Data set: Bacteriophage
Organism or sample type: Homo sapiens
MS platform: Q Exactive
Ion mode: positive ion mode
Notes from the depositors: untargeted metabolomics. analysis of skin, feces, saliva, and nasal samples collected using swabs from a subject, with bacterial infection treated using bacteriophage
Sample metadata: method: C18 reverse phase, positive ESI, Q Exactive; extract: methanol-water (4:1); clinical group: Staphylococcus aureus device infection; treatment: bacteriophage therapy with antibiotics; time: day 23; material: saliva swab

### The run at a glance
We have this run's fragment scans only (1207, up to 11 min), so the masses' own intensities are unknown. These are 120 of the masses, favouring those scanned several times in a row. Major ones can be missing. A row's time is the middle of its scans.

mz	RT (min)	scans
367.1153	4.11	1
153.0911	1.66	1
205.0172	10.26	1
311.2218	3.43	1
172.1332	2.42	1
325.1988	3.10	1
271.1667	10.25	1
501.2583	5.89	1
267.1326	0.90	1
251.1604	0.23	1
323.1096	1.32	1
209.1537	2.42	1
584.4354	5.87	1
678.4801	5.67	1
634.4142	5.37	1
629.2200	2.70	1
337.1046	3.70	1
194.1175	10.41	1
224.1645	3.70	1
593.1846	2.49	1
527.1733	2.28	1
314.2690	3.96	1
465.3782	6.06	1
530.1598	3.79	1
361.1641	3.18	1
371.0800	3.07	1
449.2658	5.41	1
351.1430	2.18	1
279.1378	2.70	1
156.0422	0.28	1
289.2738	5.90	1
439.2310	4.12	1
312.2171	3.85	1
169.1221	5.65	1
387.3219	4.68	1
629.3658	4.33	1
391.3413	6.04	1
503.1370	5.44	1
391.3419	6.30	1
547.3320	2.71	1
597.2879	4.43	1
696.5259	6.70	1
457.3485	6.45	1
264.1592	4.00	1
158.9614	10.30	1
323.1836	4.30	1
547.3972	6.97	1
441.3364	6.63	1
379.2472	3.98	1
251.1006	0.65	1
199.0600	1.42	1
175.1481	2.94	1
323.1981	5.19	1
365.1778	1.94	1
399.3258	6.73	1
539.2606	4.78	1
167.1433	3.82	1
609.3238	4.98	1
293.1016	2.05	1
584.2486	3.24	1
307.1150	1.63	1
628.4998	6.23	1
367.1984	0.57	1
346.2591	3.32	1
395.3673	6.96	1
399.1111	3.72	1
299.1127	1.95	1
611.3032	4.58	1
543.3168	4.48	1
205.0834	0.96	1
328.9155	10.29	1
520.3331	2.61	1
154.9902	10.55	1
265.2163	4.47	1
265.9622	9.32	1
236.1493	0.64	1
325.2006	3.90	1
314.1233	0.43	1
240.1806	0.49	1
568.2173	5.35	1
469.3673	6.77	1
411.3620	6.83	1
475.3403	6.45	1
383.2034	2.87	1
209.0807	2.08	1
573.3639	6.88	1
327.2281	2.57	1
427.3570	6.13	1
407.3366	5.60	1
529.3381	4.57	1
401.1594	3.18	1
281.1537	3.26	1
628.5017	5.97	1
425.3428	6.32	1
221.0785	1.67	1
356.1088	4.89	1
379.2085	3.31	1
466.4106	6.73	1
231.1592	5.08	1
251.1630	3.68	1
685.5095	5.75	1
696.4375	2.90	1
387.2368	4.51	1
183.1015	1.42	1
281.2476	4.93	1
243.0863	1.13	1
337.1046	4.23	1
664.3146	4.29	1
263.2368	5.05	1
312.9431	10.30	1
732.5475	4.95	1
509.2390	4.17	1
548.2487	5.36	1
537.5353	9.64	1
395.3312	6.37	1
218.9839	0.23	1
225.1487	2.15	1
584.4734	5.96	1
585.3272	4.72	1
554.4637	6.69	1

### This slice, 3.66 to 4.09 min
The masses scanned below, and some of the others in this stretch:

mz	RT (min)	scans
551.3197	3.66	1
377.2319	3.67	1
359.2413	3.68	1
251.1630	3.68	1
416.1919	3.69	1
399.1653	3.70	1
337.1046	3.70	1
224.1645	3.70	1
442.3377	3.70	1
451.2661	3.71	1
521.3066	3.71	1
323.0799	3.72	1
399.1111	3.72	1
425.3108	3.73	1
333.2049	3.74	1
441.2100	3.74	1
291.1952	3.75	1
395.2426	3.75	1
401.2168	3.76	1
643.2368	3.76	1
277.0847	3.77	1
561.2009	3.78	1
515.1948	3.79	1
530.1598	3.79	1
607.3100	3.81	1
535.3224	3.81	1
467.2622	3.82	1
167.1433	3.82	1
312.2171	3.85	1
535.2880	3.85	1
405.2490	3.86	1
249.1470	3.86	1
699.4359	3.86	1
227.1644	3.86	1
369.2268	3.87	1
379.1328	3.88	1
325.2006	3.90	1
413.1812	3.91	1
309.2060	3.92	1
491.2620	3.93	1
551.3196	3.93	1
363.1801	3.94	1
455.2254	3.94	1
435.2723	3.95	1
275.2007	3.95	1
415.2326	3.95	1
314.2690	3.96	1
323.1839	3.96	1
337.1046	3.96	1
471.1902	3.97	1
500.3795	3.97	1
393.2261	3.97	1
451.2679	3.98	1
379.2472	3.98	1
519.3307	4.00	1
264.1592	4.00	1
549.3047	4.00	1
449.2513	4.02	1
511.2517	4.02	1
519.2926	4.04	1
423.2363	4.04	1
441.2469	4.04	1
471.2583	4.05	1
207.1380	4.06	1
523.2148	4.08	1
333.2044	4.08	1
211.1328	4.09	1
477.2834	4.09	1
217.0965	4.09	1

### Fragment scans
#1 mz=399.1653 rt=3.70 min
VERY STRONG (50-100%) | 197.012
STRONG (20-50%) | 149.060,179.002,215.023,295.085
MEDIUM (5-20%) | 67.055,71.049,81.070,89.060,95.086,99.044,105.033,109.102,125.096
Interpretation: Ion formula C19H27O9+; adduct and structure open. A better scan would help confirm this.

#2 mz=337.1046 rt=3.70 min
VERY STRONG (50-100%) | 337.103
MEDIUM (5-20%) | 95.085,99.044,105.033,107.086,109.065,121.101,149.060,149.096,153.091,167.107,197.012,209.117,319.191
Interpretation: Tentative composition C18H18NaO5+. A better scan would help confirm this. Estimated probability 0.80.

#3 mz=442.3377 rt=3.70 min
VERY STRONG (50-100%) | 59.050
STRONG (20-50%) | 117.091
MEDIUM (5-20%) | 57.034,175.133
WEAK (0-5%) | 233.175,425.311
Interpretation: Likely PPG (7), CC(O)COC(C)COC(C)COC(C)COC(C)COC(C)COC(C)CO (C21H44O8, [M+NH4]+). Estimated probability 0.86. Class: Organooxygen compounds.
Structure candidates for C21H44O8 [M+NH4]+, most likely first: PPG (7), CC(O)COC(C)COC(C)COC(C)COC(C)COC(C)COC(C)CO 86% | CC(O)COCC(C)OCC(C)OCC(C)OCC(C)OCC(C)OCC(C)O 3% | not listed 11%

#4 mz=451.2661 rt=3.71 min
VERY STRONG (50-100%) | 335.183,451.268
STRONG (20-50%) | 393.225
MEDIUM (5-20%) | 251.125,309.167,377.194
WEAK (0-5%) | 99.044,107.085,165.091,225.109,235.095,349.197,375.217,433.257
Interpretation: C23H40NaO7+; most likely C23H40O7 as [M+Na]+. No structure assigned. A better scan would help confirm this. Estimated probability 0.77.

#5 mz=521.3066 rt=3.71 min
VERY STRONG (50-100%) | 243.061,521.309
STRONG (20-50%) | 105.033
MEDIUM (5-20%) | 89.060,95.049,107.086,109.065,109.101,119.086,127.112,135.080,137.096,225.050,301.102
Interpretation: By mass alone: 127.112 C8H15O+, 109.101 C8H13+, 109.065 C7H9O+, 107.086 C8H11+, 89.060 C4H9O2+. Formula: undetermined. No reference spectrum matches.

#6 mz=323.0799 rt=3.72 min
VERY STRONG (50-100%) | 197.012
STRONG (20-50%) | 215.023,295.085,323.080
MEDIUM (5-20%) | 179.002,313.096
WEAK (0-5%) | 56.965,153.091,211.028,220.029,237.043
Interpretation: Likely metal adduct ion. Estimated probability 0.71.

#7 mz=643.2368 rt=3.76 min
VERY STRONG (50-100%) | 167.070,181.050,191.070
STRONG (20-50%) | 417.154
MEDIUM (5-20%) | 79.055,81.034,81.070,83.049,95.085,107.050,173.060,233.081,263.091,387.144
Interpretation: C33H39O13+; most likely C33H38O13 as [M+H]+. No structure assigned. Estimated probability 0.87. Class: Furanoid lignans.

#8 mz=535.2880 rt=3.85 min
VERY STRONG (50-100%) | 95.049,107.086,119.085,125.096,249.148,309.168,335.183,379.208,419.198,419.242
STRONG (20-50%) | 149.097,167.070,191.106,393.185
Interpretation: Tentative composition C27H44NaO9+. Estimated probability 0.55.

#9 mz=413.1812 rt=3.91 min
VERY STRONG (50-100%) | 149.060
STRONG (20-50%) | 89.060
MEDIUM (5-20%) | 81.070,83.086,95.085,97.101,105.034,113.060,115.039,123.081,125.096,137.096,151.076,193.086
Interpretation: C20H29O9+; most likely C20H28O9 as [M+H]+. No structure assigned. Estimated probability 0.78.

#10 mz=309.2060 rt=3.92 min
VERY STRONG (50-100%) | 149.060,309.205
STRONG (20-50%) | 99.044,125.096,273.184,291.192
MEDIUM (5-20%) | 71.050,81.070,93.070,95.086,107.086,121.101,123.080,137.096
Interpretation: Tentative composition C18H29O4+. Estimated probability 0.79.

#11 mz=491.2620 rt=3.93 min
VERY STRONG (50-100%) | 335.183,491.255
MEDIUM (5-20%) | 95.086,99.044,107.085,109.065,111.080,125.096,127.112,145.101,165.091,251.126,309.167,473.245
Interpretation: By mass alone: 145.101 C11H13+, 127.112 C8H15O+, 125.096 C8H13O+, 109.065 C7H9O+, 99.044 C5H7O2+. Formula candidates: C25H40NaO8+ 0.20. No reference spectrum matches.

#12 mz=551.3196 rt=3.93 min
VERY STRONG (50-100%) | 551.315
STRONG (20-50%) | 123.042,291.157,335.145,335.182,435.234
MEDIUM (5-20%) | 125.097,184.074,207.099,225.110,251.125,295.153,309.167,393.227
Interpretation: By mass alone: 125.097 C8H13O+. Formula candidates: C28H48NaO9+ 0.16. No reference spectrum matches.

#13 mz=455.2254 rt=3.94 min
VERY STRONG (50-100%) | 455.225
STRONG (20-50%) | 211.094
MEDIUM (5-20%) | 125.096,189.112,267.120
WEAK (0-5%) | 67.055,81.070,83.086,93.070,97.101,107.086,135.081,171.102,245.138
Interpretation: Tentative composition C21H36NaO9+.

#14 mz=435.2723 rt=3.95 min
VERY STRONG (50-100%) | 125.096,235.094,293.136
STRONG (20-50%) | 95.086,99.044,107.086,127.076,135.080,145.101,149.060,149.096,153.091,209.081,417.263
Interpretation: Neutral losses: H2O to 417.263. By mass alone: 149.096 C10H13O+, 127.076 C7H11O2+, 125.096 C8H13O+, 107.086 C8H11+, 99.044 C5H7O2+. Formula candidates: C23H40NaO6+ 0.41. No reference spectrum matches.

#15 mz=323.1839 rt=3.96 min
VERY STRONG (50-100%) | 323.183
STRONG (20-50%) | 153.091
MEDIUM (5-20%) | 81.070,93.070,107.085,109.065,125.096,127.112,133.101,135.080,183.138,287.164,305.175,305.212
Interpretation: Neutral losses: H2O to 305.175. By mass alone: 135.080 C9H11O+, 109.065 C7H9O+, 107.085 C8H11+, 93.070 C7H9+, 81.070 C6H9+. Formula: undetermined. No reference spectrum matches. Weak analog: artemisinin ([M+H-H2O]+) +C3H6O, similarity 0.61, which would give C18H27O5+.

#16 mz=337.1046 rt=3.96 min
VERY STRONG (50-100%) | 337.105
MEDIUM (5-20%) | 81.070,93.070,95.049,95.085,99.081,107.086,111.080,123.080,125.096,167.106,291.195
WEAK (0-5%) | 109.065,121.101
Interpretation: Tentative composition C18H18NaO5+. A better scan would help confirm this. Estimated probability 0.83.

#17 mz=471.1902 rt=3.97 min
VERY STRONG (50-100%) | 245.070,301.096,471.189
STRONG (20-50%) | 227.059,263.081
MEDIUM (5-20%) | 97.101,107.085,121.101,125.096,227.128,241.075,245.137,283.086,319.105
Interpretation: By mass alone: 125.096 C8H13O+, 121.101 C9H13+, 107.085 C8H11+, 97.101 C7H13+. Formula: undetermined. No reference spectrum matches.

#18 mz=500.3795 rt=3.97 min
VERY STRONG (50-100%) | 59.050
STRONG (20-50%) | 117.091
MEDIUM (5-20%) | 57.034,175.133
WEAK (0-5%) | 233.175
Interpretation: Likely PPG (8), CC(O)COC(C)COC(C)COC(C)COC(C)COC(C)COC(C)COC(C)CO (C24H50O9, [M+NH4]+). Estimated probability 0.72. Class: Organooxygen compounds.
Structure candidates for C24H50O9 [M+NH4]+, most likely first: PPG (8), CC(O)COC(C)COC(C)COC(C)COC(C)COC(C)COC(C)COC(C)CO 72% | CC(O)COC(C)COC(C)COC(C)COCC(C)OCC(C)OCC(C)OCC(C)O 6% | not listed 22%

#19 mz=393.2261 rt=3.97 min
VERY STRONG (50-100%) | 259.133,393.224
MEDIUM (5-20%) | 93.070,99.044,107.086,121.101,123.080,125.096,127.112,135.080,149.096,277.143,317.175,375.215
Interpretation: Neutral losses: H2O to 375.215. By mass alone: 127.112 C8H15O+, 125.096 C8H13O+, 123.080 C8H11O+, 107.086 C8H11+, 99.044 C5H7O2+. Formula candidates: C22H33O6+ 0.84. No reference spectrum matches.

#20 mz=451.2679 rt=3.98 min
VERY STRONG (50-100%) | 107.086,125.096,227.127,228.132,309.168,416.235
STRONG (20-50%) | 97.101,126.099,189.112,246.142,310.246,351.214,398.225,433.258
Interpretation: Neutral losses: H2O to 433.258. By mass alone: 125.096 C8H13O+, 107.086 C8H11+, 97.101 C7H13+. Formula: undetermined. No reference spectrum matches.

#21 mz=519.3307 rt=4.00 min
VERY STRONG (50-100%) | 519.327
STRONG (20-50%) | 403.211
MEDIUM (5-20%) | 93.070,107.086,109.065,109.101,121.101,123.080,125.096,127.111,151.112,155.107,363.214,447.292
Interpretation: By mass alone: 125.096 C8H13O+, 121.101 C9H13+, 109.065 C7H9O+, 107.086 C8H11+, 93.070 C7H9+. Formula: undetermined. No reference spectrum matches.

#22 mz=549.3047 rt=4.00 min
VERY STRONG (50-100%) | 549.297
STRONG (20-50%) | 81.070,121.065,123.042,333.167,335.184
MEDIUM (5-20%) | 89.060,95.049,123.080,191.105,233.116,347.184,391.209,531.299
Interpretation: By mass alone: 123.080 C8H11O+, 121.065 C8H9O+, 95.049 C6H7O+, 89.060 C4H9O2+, 81.070 C6H9+. Commonly read as 89.060 (polyethylene glycol unit), though other structures fit. Formula: undetermined. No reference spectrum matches.

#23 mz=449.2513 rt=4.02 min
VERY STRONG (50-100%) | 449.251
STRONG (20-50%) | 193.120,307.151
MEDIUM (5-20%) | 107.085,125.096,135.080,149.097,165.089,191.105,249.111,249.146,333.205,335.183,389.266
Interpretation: C23H38NaO7+; most likely C23H38O7 as [M+Na]+. No structure assigned. A better scan would help confirm this. Estimated probability 0.80.

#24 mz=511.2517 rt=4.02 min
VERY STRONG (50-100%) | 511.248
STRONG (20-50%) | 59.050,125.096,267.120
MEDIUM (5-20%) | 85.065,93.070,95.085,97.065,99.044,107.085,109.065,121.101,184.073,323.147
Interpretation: By mass alone: 125.096 C8H13O+, 121.101 C9H13+, 107.085 C8H11+, 93.070 C7H9+, 59.050 C3H7O+. Formula candidates: C24H40NaO10+ 0.29. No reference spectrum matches.

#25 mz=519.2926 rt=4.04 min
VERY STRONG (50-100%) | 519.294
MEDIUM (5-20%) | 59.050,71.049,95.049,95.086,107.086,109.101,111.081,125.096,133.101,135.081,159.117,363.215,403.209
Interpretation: C27H44NaO8+; most likely C27H44O8 as [M+Na]+. No structure assigned. A better scan would help confirm this. Estimated probability 0.70.
Structure candidates for C27H44O8 [M+Na]+, most likely first: muristerone a, CC(C)CCC(O)C(C)(O)C1CCC2(O)C3=CC(=O)C4(O)CC(O)C(O)CC4(C)C3C(O)CC12C 5% | CC(C)(O)CCC(O)C(C)(O)C1CCC2(O)C3=CC(=O)C4(O)CC(O)C(O)CC4(C)C3CCC12C 4% | Turkesterone, CC(C)(O)CCC(O)C(C)(O)C1CCC2(O)C3=CC(=O)C4CC(O)C(O)CC4(C)C3C(O)CC12C 4% | not listed 87%

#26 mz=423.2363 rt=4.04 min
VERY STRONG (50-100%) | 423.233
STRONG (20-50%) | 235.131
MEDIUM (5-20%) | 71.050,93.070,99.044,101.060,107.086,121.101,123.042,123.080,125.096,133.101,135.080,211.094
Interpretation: By mass alone: 125.096 C8H13O+, 107.086 C8H11+, 99.044 C5H7O2+, 93.070 C7H9+, 71.050 C4H7O+. Formula candidates: C21H36NaO7+ 0.10. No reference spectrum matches.

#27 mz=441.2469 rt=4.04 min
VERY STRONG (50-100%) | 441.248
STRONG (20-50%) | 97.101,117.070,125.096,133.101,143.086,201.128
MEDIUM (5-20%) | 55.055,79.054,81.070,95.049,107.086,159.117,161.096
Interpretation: Tentative composition C21H38NaO8+. Another ion of the same compound would help confirm this. Estimated probability 0.58.

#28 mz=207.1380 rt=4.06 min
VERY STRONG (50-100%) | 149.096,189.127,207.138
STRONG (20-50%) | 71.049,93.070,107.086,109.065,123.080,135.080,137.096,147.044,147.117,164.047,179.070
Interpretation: Ion formula C13H19O2+; adduct and structure open. Estimated probability 1.00.

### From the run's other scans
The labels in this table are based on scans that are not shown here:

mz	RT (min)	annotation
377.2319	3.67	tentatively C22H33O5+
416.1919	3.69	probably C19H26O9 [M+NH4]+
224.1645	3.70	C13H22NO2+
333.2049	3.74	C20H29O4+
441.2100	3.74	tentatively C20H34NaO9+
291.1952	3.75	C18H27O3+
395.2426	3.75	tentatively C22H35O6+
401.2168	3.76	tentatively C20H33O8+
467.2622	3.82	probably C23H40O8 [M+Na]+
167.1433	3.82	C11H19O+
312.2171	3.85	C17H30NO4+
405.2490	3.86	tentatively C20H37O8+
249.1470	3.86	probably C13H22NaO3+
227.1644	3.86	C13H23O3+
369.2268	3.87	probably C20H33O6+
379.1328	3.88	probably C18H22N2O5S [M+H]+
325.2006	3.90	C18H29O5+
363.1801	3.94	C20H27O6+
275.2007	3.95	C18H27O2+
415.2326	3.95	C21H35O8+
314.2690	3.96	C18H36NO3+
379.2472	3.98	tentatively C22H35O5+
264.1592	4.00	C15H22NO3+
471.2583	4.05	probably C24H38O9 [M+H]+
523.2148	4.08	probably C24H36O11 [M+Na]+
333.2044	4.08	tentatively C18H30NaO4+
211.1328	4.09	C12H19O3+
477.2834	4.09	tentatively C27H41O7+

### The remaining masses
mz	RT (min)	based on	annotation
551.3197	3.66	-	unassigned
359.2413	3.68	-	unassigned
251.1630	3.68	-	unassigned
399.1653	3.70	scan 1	probably C19H27O9+
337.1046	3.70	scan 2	tentatively C18H18NaO5+
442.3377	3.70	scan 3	likely PPG (7), C21H44O8 [M+NH4]+, usually a lab contaminant
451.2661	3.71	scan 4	probably C23H40O7 [M+Na]+
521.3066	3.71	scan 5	unassigned
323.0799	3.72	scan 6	probably a metal adduct ion
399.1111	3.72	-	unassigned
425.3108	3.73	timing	probably [M+H]+ of the molecule that gives 442.3377 (likely PPG (7)), usually a lab contaminant
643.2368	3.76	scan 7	probably C33H38O13 [M+H]+
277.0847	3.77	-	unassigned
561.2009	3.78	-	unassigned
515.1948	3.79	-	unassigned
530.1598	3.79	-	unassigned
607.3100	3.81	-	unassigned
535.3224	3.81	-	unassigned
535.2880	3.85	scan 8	tentatively C27H44NaO9+
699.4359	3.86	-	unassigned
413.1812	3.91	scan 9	probably C20H28O9 [M+H]+
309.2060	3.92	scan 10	tentatively C18H29O4+
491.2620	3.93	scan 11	unassigned
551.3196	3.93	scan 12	unassigned
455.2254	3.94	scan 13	tentatively C21H36NaO9+
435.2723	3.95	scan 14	unassigned
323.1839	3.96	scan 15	unassigned
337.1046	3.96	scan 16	tentatively C18H18NaO5+
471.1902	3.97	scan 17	unassigned
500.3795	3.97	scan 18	likely PPG (8), C24H50O9 [M+NH4]+, usually a lab contaminant
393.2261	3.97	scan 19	unassigned
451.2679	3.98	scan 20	unassigned
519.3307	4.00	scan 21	unassigned
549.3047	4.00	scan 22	unassigned
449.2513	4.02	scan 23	probably C23H38O7 [M+Na]+
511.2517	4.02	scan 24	unassigned
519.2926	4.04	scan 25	probably C27H44O8 [M+Na]+
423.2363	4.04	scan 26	unassigned
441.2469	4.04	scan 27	tentatively C21H38NaO8+
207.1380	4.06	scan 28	C13H19O2+
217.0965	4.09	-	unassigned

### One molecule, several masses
- At 3.70 min, 2 masses probably come from one molecule, likely PPG (7) (C21H44O8), usually a lab contaminant: 442.3377 [M+NH4]+ and 425.3108 [M+H]+.